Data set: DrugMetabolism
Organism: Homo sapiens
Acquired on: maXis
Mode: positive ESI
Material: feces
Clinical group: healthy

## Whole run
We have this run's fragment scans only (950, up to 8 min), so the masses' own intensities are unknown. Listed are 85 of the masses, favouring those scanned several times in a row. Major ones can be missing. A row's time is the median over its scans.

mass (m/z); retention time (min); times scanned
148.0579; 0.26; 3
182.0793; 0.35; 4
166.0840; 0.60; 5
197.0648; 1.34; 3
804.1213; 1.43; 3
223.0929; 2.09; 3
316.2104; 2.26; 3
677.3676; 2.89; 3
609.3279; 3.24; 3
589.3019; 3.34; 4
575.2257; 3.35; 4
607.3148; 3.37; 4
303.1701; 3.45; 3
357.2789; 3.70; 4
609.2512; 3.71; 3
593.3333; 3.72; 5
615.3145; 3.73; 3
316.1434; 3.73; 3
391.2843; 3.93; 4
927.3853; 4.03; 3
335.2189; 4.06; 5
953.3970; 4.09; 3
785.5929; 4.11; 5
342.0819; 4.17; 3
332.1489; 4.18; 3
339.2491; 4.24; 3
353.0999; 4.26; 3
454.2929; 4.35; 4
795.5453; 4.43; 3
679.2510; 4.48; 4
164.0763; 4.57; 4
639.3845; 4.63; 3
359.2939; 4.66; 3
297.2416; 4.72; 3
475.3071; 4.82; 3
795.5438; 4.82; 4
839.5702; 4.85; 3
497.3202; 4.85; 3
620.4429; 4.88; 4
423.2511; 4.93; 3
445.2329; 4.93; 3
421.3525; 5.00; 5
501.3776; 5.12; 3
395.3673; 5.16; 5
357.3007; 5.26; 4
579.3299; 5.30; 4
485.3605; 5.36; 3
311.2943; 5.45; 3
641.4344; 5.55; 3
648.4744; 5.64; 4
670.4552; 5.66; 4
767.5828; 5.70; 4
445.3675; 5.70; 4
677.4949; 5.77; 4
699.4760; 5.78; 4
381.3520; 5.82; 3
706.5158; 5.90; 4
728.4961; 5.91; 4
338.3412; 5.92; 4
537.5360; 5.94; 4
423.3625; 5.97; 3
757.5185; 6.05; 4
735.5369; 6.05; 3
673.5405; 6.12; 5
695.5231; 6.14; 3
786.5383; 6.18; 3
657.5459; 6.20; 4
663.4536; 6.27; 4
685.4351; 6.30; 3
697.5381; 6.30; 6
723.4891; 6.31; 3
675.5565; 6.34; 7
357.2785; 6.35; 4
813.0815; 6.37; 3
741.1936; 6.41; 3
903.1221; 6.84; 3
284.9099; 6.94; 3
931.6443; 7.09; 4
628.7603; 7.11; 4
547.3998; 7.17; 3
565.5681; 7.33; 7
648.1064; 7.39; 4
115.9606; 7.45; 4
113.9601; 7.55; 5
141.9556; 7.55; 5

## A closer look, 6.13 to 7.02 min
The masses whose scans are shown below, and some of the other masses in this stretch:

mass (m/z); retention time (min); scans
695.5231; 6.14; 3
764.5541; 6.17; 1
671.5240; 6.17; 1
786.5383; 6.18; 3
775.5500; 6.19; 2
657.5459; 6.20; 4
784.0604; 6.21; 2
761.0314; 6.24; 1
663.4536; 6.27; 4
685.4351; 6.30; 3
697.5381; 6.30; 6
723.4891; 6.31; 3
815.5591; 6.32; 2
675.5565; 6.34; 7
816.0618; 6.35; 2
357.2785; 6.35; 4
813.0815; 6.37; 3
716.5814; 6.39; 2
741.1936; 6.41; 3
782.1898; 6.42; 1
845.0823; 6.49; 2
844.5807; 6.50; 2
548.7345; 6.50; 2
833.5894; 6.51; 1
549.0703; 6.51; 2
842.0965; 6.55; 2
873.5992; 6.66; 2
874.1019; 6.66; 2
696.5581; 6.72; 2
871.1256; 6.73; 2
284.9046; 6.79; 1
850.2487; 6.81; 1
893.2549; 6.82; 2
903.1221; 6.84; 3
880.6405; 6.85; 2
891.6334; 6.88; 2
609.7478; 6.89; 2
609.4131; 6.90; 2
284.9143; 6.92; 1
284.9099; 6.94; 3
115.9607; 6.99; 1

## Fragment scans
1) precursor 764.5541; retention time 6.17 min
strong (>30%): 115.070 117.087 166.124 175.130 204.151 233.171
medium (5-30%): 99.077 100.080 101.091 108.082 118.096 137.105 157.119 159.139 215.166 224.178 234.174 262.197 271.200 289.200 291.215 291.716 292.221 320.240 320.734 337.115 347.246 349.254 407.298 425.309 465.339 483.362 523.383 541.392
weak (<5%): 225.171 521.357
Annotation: Fragments with one fitting formula: 159.139 C9H19O2+, 118.096 C4H12N3O+. No formula scored well. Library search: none.

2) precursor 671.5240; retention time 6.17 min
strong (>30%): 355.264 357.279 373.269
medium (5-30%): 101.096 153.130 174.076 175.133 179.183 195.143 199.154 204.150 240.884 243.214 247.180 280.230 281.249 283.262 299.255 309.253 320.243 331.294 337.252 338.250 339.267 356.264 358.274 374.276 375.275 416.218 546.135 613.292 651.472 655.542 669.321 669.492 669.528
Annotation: Ion C42H71O6+, likely [M+H]+ of C42H70O6; structure open. Likely class: Steroids and steroid derivatives. A better scan would help confirm this.

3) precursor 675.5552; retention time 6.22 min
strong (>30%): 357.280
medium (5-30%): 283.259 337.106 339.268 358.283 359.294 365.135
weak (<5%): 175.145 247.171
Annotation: Fragments: 359.294 C24H39O2+, 357.280 C24H37O2+, 283.259 C18H35O2+. Ion formula probably C42H75O6+.
Ranked candidates for C42H74O6 [M+H]+:
  CCCCCCC(O)CCCCCCCCCCC(=O)OC1CCC2(C)C(CCC3C2CC(O)C2(C)C(C(C)CCC(=O)O)CCC32)C1 (in silico): 0.07
  CCCCCCC(O)CCCCCCCCCCC(=O)OC1CCC2(C)C(C1)CC(O)C1C2CCC2(C)C(C(C)CCC(=O)O)CCC12 (in silico): 0.04
  not listed: 0.89

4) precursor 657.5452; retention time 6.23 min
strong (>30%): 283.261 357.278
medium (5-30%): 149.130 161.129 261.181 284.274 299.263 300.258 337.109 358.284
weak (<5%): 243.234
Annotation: Fragments: 357.278 C24H37O2+, 283.261 C18H35O2+, 261.181 C17H25O2+, 149.130 C11H17+. Ion C42H73O5+, likely [M+H]+ of C42H72O5; structure open. Likely class: Steroids and steroid derivatives.
Ranked candidates for C42H72O5 [M+H]+:
  CCCCCCCCC=CCCCCCCCC(=O)OC1CCC2(C)C(C1)CC(O)C1C2CCC2(C)C(C(C)CCC(=O)O)CCC12 (in silico): 0.12
  CCCCCCCCC=CCCCCCCCC(=O)OC1CCC2(C)C(CCC3C2CC(O)C2(C)C(C(C)CCC(=O)O)CCC32)C1: 0.07
  CCCCCCCCC=CCCCCCCCC(=O)OC1CC2CC(O)CCC2(C)C2CCC3(C)C(C(C)CCC(=O)O)CCC3C12: 0.04
  not listed: 0.77

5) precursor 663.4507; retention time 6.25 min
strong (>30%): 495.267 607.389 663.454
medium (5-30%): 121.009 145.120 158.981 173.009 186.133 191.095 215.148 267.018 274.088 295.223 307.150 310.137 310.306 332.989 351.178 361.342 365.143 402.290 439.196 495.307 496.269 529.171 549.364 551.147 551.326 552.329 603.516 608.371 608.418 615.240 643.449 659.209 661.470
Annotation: Mass differences fit C4H8 to 607.389. Composition C42H64O4P+; not identified further. A better scan would help confirm this.

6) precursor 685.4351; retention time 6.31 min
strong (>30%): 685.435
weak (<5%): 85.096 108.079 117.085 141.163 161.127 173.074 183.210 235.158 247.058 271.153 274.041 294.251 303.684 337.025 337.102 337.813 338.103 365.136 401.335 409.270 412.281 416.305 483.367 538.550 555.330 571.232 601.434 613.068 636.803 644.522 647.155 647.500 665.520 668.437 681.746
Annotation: Composition C42H63NaO4P+; not identified further. Another ion of the same compound would help confirm this.

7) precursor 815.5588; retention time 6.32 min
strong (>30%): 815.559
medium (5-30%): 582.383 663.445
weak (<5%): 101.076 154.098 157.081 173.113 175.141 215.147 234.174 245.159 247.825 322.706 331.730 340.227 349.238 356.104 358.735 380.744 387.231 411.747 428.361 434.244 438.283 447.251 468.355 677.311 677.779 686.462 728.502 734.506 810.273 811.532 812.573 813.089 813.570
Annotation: Ion formula probably C46H81NaO8P+. Another ion of the same compound would help confirm this.

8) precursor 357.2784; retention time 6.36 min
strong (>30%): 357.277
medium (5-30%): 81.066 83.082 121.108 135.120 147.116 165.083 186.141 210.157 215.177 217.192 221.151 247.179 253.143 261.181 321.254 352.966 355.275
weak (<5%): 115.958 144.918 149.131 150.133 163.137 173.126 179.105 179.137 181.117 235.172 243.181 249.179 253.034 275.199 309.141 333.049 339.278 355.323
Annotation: Mass differences fit 2 H2O to 321.254. Ion formula probably C24H37O2+. May be an in-source fragment.

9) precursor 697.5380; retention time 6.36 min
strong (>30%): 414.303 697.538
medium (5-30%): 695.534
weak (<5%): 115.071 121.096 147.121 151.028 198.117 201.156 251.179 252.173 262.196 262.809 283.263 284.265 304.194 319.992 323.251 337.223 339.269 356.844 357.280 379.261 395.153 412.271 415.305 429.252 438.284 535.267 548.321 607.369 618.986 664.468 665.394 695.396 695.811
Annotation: Ion formula probably C42H74NaO6+. Another ion of the same compound would help confirm this.

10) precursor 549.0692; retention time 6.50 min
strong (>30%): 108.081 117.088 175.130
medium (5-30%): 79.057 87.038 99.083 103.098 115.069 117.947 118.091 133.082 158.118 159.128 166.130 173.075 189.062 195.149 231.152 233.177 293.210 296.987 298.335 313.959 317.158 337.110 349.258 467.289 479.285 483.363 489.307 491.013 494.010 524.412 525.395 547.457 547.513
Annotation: Fragments with one fitting formula: 108.081 C7H10N+, 103.098 C3H11N4+. No formula scored well. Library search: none.

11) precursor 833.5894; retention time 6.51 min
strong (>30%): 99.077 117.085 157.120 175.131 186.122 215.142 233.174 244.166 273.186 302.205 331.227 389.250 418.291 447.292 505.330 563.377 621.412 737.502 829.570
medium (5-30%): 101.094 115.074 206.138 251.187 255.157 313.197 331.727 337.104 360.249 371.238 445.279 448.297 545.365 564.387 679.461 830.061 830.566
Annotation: A weak lead: PC 40:7, C48H82NO8P, [M+H]+. What was isolated is the M+1 isotope of that ion.

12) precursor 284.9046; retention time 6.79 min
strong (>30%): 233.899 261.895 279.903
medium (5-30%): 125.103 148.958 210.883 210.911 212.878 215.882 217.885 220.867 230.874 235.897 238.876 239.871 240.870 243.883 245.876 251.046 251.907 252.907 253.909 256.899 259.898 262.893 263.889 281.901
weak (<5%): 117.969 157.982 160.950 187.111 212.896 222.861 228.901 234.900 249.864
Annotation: Reads as inorganic or metal-containing ion.

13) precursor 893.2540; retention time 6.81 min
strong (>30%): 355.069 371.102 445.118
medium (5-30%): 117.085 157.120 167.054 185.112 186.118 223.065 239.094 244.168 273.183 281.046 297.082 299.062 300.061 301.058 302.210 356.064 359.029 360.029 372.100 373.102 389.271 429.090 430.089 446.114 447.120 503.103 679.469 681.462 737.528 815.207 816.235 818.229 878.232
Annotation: Reads as siloxane background ion. A better scan would help confirm this.

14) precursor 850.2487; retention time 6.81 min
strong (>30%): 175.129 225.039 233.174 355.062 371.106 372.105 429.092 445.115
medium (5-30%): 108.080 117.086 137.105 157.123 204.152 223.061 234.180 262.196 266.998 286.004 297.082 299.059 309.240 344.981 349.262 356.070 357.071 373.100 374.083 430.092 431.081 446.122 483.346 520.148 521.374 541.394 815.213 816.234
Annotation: Reads as siloxane background ion. A better scan would help confirm this.

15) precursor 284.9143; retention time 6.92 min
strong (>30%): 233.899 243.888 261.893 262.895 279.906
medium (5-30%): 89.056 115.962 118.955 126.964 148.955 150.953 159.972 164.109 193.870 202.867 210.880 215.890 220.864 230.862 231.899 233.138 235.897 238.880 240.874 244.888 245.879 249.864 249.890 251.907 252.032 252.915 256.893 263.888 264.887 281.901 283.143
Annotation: Reads as inorganic or metal-containing ion.

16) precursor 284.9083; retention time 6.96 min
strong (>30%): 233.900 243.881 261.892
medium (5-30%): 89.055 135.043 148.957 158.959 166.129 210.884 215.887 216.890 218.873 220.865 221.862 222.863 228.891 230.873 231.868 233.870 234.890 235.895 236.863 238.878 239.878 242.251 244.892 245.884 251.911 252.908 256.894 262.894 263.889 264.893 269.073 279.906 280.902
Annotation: Reads as inorganic or metal-containing ion. A better scan would help confirm this.

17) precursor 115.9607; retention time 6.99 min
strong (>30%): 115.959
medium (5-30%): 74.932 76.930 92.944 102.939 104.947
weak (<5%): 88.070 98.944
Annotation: Reads as inorganic or metal-containing ion.

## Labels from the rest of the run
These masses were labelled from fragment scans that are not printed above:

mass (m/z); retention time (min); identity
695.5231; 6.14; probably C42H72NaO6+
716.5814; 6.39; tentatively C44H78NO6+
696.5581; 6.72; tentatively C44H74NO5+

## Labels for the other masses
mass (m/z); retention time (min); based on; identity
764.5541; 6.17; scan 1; unknown
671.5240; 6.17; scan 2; probably C42H70O6 [M+H]+
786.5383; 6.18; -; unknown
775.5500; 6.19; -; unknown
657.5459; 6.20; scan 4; probably C42H72O5 [M+H]+
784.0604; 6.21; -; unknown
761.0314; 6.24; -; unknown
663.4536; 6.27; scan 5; probably C42H64O4P+
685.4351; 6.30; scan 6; probably C42H63NaO4P+
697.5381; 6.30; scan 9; tentatively C42H74NaO6+
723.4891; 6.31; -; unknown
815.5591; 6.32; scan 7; tentatively C46H81NaO8P+
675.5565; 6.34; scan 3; tentatively C42H75O6+
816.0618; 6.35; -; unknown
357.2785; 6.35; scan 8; tentatively C24H37O2+
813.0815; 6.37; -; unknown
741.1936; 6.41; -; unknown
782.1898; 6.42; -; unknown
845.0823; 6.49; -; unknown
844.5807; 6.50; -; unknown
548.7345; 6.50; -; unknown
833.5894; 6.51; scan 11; perhaps an isotope peak of C48H83NO8P+
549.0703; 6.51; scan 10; unknown
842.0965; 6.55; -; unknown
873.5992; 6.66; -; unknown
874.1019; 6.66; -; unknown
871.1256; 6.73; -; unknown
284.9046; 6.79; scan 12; probably an inorganic or metal-containing ion
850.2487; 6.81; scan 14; probably a siloxane background ion
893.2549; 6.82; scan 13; probably a siloxane background ion
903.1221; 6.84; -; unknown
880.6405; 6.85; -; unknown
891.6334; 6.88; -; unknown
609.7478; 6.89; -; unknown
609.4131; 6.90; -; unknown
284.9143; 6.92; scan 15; probably an inorganic or metal-containing ion
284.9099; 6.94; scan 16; probably an inorganic or metal-containing ion
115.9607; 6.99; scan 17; probably an inorganic or metal-containing ion